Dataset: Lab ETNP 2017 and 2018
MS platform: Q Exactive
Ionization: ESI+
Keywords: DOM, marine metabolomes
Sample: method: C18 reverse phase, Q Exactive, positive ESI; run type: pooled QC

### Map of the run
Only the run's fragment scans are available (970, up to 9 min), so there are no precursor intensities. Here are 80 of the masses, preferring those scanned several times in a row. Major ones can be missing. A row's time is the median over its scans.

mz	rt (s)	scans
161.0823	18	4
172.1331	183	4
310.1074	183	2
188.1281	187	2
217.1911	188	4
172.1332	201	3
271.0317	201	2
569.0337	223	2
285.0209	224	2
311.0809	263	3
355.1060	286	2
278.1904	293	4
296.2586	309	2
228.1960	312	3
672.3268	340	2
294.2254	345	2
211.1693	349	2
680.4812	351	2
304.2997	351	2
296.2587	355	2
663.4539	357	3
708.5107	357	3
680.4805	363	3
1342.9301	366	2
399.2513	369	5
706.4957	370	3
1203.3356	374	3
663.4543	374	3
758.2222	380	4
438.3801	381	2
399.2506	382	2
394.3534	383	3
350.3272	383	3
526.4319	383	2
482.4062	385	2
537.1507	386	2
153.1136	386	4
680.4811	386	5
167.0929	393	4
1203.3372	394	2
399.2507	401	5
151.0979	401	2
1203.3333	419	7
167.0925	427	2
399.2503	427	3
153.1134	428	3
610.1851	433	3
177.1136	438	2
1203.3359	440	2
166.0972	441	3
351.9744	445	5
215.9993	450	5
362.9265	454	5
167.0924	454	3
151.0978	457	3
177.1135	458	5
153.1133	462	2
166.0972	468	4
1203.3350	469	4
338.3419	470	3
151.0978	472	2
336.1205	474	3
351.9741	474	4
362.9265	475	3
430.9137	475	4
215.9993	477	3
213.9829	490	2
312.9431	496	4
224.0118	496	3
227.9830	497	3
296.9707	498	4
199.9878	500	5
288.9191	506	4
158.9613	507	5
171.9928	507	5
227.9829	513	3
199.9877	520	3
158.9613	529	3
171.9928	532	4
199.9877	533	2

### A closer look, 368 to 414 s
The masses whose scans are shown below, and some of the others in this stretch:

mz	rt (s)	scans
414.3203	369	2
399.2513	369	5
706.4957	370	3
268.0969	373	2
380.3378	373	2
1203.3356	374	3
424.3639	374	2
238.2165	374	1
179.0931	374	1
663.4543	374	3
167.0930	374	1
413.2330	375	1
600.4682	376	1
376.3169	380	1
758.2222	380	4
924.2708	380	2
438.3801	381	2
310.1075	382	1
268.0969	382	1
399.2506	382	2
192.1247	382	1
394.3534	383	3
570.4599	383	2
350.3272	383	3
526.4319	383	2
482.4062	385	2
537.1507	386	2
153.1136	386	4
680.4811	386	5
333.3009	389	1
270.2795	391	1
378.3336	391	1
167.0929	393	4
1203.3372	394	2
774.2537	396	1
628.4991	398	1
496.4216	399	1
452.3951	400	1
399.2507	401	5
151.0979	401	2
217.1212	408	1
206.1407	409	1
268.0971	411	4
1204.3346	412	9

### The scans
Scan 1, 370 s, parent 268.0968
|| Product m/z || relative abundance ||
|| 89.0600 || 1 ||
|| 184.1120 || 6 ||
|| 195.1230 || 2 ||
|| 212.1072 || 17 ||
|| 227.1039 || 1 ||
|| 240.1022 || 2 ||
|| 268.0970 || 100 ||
Composition C16H14NO3+; not identified further. Likely class: Coumarins and derivatives.
Peak formulas, by exact mass: 268.0970: C16H14NO3+ (precursor); 240.1022: C15H14NO2+ loss of CO; 212.1072: C14H14NO+ loss of C2O2; 184.1120: C13H14N+ loss of C3O3

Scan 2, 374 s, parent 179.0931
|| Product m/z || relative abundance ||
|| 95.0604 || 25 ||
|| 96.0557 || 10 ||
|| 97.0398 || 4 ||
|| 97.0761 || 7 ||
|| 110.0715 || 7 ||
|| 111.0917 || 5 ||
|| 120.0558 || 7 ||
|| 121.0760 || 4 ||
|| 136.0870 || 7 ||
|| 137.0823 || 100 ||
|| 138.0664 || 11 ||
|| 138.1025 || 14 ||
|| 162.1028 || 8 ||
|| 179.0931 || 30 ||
Composition C8H11N4O+; not identified further.
Peak formulas, by exact mass: 179.0931: C8H11N4O+ (precursor); 138.0664: C6H8N3O+ loss of C2H3N; 137.0823: C6H9N4+ loss of C2H2O; 136.0870: C7H10N3+ loss of HNCO; 121.0760: C7H9N2+ loss of CH2N2O; 120.0558: C6H6N3+ loss of C2H5NO; 111.0917: C6H11N2+ loss of C2N2O; 110.0715: C5H8N3+ loss of C3H3NO; 97.0761: C5H9N2+ loss of C3H2N2O; 97.0398: C4H5N2O+ loss of C4H6N2; 96.0557: C4H6N3+ loss of C4H5NO; 95.0604: C5H7N2+ loss of C3H4N2O

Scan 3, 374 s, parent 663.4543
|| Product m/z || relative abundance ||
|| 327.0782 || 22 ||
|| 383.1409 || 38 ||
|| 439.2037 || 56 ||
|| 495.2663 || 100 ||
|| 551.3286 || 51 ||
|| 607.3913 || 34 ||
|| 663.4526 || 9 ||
Putatively Tris(2,4-di-tert-butylphenyl)phosphate (C42H63O4P, [M+H]+): CC(C)(C)c1ccc(OP(=O)(Oc2ccc(C(C)(C)C)cc2C(C)(C)C)Oc2ccc(C(C)(C)C)cc2C(C)(C)C)c(C(C)(C)C)c1. Class: Organic acids and derivatives / Organic phosphoric acids and derivatives.
Peak formulas, by exact mass: 663.4526: C42H64O4P+ (precursor); 607.3913: C38H56O4P+ loss of C4H8; 551.3286: C34H48O4P+ loss of C8H16; 495.2663: C30H40O4P+ loss of C12H24; 439.2037: C26H32O4P+; 383.1409: C22H24O4P+

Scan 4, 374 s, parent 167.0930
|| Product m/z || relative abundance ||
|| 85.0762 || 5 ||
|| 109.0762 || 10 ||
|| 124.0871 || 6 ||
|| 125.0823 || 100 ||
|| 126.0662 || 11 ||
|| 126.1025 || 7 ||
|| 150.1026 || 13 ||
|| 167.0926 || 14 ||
Ion C7H11N4O+, likely [M+H]+ of C7H10N4O; structure open. Likely class: Organonitrogen compounds.
Peak formulas, by exact mass: 167.0926: C7H11N4O+ (precursor); 126.0662: C5H8N3O+ loss of C2H3N; 125.0823: C5H9N4+ loss of C2H2O; 124.0871: C6H10N3+ loss of HNCO; 109.0762: C6H9N2+ loss of CH2N2O; 85.0762: C4H9N2+ loss of C3H2N2O
Possible structures for C7H10N4O [M+H]+ (probability): CC(=O)Nc1nc(C)nc(C)n1 (in silico) 6%; CC(=O)Nc1nnc(C)c(C)n1 (in silico) 5%; N-[6-(methylamino)pyrimidin-4-yl]acetamide, CNc1cc(NC(C)=O)ncn1 4%; other 85%

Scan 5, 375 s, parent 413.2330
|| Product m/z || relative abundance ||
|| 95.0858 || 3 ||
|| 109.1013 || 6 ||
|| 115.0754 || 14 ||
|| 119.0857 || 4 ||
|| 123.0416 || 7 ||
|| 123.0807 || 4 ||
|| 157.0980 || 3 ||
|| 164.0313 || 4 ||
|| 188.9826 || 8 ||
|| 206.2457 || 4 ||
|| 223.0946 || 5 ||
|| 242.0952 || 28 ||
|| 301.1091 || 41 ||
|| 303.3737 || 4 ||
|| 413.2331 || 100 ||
Ion formula probably C20H38NaO5S+.
Peak formulas, by exact mass: 413.2331: C20H38NaO5S+ (precursor); 301.1091: C12H22NaO5S+ loss of C8H16; 223.0946: C10H16NaO4+ loss of C10H22OS; 188.9826: C4H6NaO5S+; 123.0807: C8H11O+; 123.0416: C5H8NaO2+; 119.0857: C9H11+; 115.0754: C6H11O2+; 109.1013: C8H13+; 95.0858: C7H11+
Possible structures for C20H38O5S [M+Na]+ (probability): CCCCC(CC)COC(=O)CS(=O)CC(=O)OCC(CC)CCCC (in silico) 11%; other 89%

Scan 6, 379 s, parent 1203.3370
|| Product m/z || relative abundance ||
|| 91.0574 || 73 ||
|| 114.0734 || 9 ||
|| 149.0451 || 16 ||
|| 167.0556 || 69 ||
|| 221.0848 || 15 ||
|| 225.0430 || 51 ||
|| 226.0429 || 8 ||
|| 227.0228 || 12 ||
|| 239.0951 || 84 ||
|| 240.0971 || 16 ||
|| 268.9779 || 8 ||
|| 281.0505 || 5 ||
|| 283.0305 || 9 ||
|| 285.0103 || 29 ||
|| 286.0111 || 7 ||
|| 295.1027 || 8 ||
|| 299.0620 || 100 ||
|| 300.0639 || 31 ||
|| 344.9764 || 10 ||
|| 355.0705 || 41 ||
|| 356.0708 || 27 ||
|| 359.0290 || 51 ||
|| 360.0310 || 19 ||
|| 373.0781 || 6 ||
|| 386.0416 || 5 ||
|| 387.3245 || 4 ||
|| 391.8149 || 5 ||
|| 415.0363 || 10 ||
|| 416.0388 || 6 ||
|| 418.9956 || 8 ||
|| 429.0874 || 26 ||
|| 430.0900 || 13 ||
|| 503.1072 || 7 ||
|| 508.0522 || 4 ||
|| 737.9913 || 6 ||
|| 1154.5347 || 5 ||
Reads as siloxane background ion.

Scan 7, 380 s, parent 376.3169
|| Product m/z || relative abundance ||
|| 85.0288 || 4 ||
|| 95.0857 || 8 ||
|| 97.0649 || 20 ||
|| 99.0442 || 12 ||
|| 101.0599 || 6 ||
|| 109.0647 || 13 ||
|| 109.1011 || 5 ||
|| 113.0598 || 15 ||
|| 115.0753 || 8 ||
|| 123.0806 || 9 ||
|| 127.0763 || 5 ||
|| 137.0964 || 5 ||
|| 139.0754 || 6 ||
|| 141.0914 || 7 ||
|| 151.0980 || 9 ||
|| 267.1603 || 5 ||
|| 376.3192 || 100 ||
Low-mass fragments fit 151.0980 C7H11N4+, 141.0914 C8H13O2+, 137.0964 C9H13O+, 123.0806 C8H11O+, 115.0753 C6H11O2+, 113.0598 C6H9O2+, 109.1011 C8H13+, 109.0647 C7H9O+, 101.0599 C5H9O2+, 99.0442 C5H7O2+, 97.0649 C6H9O+, 95.0857 C7H11+, 85.0288 C4H5O2+.

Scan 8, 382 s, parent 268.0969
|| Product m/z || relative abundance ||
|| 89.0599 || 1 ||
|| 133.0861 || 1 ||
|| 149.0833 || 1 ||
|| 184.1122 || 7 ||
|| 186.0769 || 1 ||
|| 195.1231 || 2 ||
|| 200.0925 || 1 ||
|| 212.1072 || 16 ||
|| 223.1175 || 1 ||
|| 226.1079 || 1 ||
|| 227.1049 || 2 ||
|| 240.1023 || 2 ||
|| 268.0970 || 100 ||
Composition C16H14NO3+; not identified further. Likely class: Coumarins and derivatives.
Peak formulas, by exact mass: 268.0970: C16H14NO3+ (precursor); 240.1023: C15H14NO2+ loss of CO; 212.1072: C14H14NO+ loss of C2O2; 184.1122: C13H14N+ loss of C3O3

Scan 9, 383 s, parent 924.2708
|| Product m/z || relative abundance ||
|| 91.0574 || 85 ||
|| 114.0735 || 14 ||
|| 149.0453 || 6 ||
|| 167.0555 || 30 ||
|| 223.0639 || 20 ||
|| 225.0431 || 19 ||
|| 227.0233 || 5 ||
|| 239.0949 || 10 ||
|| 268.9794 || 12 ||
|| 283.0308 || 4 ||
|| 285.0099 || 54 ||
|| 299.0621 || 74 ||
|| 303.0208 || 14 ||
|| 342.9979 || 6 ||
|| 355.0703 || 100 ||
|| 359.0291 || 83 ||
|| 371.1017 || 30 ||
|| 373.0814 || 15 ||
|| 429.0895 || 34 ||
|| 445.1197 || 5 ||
Reads as siloxane background ion.

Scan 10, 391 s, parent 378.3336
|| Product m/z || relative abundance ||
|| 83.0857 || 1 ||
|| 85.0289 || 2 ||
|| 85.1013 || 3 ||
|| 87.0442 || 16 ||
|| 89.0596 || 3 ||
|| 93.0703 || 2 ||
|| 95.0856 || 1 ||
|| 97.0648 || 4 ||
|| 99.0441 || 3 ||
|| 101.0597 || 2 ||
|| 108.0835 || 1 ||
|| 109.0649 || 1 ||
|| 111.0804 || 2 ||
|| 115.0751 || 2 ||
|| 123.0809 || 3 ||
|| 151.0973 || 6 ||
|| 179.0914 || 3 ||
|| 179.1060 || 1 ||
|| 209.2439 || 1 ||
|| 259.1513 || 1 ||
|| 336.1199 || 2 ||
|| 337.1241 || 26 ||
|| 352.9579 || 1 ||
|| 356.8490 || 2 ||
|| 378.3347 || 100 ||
Ion C22H45NNaO2+, likely [M+Na]+ of C22H45NO2; structure open. Likely class: Fatty Acyls. This ion alone may not settle the call.
Peak formulas, by exact mass: 378.3347: C22H45NNaO2+ (precursor); 123.0809: C8H11O+; 115.0751: C6H11O2+; 111.0804: C7H11O+; 109.0649: C7H9O+; 101.0597: C5H9O2+; 99.0441: C5H7O2+; 97.0648: C6H9O+; 95.0856: C7H11+; 93.0703: C7H9+; 87.0442: C4H7O2+; 85.1013: C6H13+; 85.0289: C4H5O2+; 83.0857: C6H11+

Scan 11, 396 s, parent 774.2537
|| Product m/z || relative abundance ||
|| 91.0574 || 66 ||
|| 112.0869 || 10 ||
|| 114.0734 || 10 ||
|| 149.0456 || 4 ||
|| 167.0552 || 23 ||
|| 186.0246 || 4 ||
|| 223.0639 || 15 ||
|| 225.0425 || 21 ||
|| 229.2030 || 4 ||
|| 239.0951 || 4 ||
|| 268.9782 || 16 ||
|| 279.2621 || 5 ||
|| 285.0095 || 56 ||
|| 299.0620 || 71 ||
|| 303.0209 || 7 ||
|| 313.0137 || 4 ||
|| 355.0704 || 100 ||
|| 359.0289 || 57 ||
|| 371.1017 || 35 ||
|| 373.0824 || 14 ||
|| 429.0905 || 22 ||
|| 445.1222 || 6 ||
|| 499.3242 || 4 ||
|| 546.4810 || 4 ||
Reads as siloxane background ion.

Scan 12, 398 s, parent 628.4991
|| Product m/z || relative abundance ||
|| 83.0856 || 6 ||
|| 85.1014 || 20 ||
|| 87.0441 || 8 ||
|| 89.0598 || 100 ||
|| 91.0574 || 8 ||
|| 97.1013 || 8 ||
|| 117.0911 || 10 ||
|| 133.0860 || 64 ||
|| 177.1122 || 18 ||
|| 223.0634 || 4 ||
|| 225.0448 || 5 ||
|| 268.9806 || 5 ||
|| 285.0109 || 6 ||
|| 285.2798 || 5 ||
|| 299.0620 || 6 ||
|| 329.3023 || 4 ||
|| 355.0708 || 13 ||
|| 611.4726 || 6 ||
[M+NH4]+ of C32H66O10; a weak lead is CCCCCCCCCCCCCCOCCOCCOCCOCCOCCOCCOCCOCCOCCO or something close to it. Likely class: Organooxygen compounds.
Peak formulas, by exact mass: 611.4726: C32H67O10+ loss of NH3; 285.2798: C18H37O2+; 177.1122: C8H17O4+; 133.0860: C6H13O3+; 117.0911: C6H13O2+; 97.1013: C7H13+; 89.0598: C4H9O2+; 87.0441: C4H7O2+; 85.1014: C6H13+; 83.0856: C6H11+

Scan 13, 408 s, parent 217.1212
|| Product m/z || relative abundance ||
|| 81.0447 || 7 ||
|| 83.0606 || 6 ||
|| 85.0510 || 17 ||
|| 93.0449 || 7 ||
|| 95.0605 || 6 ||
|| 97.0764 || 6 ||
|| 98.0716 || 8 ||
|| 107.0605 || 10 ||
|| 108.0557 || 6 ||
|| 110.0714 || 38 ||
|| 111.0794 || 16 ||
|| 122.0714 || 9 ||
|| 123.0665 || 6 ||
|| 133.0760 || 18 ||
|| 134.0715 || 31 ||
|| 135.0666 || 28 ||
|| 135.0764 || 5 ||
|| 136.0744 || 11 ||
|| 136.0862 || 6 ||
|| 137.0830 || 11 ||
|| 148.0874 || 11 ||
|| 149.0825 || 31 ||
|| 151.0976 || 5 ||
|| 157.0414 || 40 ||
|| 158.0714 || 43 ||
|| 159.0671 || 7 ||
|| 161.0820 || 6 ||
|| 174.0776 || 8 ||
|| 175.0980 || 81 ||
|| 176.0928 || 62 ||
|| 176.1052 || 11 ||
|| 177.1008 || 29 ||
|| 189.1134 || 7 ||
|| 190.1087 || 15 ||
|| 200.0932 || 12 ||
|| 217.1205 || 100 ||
Low-mass fragments fit 174.0776 C8H8N5+, 161.0820 C8H9N4+, 158.0714 C9H8N3+, 135.0666 C6H7N4+, 134.0715 C7H8N3+, 123.0665 C5H7N4+, 122.0714 C6H8N3+, 110.0714 C5H8N3+, 108.0557 C5H6N3+, 98.0716 C4H8N3+, 97.0764 C5H9N2+, 95.0605 C5H7N2+, 83.0606 C4H7N2+, 81.0447 C4H5N2+. Possible markers: 110.0714 (histidine immonium).

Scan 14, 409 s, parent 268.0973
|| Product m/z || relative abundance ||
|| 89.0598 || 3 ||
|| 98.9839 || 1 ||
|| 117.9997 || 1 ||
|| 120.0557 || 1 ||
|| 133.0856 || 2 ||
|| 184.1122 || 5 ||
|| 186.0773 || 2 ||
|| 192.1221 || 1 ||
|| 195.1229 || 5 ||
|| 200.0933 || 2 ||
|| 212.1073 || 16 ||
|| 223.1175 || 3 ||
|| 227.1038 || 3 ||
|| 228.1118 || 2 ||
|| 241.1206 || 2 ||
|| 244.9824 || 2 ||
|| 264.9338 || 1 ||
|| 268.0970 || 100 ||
Low-mass fragments fit 120.0557 C6H6N3+, 89.0598 C4H9O2+. Possible markers: 89.0598 (polyethylene glycol unit).

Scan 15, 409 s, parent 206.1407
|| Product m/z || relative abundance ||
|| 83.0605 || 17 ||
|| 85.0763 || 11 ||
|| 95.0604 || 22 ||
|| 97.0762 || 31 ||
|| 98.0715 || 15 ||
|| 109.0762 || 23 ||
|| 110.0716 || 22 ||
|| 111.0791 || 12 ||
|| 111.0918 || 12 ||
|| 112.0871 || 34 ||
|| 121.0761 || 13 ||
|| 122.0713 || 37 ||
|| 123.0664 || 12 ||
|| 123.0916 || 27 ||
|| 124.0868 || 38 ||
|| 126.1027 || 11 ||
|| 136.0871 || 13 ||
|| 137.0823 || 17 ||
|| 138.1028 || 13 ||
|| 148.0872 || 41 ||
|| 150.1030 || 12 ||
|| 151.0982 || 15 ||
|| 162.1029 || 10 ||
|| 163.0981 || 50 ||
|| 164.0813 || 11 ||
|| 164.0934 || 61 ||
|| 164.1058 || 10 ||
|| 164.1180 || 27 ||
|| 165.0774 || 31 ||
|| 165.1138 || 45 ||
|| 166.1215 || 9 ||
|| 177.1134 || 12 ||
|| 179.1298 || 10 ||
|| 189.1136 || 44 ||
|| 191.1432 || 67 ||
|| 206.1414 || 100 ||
Composition C10H16N5+; not identified further.
Peak formulas, by exact mass: 206.1414: C10H16N5+ (precursor); 189.1136: C10H13N4+ loss of NH3; 179.1298: C9H15N4+ loss of HCN; 166.1215: C8H14N4+•; 165.1138: C8H13N4+ loss of C2H3N; 164.1180: C9H14N3+ loss of CH2N2; 164.1058: C8H12N4+•; 164.0934: C7H10N5+ loss of C3H6; 163.0981: C8H11N4+ loss of C2H5N; 162.1029: C9H12N3+ loss of CH4N2; 151.0982: C7H11N4+ loss of C3H5N; 150.1030: C8H12N3+ loss of C2H4N2; 148.0872: C8H10N3+ loss of C2H6N2; 138.1028: C7H12N3+ loss of C3H4N2; 137.0823: C6H9N4+ loss of C4H7N; 136.0871: C7H10N3+ loss of C3H6N2; 126.1027: C6H12N3+ loss of C4H4N2; 124.0868: C6H10N3+ loss of C4H6N2; 123.0916: C7H11N2+ loss of C3H5N3; 123.0664: C5H7N4+ loss of C5H9N; 122.0713: C6H8N3+ loss of C4H8N2; 121.0761: C7H9N2+ loss of C3H7N3; 112.0871: C5H10N3+ loss of C5H6N2; 111.0918: C6H11N2+ loss of C4H5N3; 110.0716: C5H8N3+ loss of C5H8N2; 109.0762: C6H9N2+ loss of C4H7N3; 98.0715: C4H8N3+ loss of C6H8N2; 97.0762: C5H9N2+ loss of C5H7N3; 95.0604: C5H7N2+ loss of C5H9N3; 85.0763: C4H9N2+ loss of C6H7N3; 83.0605: C4H7N2+ loss of C6H9N3

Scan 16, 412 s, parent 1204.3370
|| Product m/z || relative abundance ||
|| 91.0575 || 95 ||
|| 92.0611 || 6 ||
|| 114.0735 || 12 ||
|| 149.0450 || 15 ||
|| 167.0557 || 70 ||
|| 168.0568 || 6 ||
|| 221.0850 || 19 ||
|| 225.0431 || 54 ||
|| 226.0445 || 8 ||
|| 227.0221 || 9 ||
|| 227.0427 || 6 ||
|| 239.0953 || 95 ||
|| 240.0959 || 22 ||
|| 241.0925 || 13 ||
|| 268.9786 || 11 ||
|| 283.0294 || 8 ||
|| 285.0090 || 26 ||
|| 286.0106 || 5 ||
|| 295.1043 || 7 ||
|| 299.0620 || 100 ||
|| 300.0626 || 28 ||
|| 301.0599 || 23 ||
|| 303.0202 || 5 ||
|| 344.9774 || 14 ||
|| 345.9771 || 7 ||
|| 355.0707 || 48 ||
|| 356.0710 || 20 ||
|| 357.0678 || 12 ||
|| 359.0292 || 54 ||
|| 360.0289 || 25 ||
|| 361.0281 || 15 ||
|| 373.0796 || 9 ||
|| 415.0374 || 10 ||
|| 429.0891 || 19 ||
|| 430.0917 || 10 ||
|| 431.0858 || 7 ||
Reads as siloxane background ion.

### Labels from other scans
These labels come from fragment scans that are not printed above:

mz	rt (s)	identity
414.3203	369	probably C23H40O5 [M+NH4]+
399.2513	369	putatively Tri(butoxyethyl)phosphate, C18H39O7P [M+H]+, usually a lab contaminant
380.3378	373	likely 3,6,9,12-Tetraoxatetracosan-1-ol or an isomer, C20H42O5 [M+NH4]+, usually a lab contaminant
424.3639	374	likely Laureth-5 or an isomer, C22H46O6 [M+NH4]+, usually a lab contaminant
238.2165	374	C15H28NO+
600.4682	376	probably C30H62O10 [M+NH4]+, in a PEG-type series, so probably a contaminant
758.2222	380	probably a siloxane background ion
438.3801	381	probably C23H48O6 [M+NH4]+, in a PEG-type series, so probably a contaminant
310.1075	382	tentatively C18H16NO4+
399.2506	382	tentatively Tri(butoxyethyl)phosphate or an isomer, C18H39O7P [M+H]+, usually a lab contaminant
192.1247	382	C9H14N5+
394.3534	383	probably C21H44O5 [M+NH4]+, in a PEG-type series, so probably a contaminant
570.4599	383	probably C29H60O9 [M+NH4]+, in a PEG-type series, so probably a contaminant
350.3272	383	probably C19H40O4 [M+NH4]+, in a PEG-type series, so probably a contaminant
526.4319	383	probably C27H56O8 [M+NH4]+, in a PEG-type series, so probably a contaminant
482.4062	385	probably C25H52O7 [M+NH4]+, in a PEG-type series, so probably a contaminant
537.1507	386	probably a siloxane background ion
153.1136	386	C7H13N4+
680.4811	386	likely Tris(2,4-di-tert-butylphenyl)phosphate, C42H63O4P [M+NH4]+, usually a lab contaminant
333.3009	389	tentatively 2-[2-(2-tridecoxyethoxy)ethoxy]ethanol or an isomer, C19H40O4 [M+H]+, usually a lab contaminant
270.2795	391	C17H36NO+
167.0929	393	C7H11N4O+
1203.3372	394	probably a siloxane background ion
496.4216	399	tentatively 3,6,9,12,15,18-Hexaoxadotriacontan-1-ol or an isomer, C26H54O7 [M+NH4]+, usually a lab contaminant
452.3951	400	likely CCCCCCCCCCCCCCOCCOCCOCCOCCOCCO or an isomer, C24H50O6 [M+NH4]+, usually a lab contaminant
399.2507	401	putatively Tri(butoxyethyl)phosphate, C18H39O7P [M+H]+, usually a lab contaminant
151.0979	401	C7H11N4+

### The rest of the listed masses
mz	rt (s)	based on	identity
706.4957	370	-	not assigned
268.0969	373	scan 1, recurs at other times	C16H14NO3+ (perhaps background, or a peak's tail)
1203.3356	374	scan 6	probably a siloxane background ion
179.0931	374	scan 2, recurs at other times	C8H11N4O+ (perhaps background, or a peak's tail)
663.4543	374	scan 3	putatively Tris(2,4-di-tert-butylphenyl)phosphate, C42H63O4P [M+H]+, usually a lab contaminant
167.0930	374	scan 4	probably C7H10N4O [M+H]+
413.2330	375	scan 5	tentatively C20H38NaO5S+
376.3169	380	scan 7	not assigned
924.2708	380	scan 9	probably a siloxane background ion
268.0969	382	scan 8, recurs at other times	C16H14NO3+ (perhaps background, or a peak's tail)
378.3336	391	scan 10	probably C22H45NO2 [M+Na]+
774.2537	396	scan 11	probably a siloxane background ion
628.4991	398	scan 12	tentatively CCCCCCCCCCCCCCOCCOCCOCCOCCOCCOCCOCCOCCOCCO or an isomer, C32H66O10 [M+NH4]+, usually a lab contaminant
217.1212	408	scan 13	not assigned
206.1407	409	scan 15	C10H16N5+
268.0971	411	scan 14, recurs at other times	not assigned (perhaps background, or a peak's tail)
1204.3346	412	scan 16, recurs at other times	probably a siloxane background ion (perhaps background, or a peak's tail)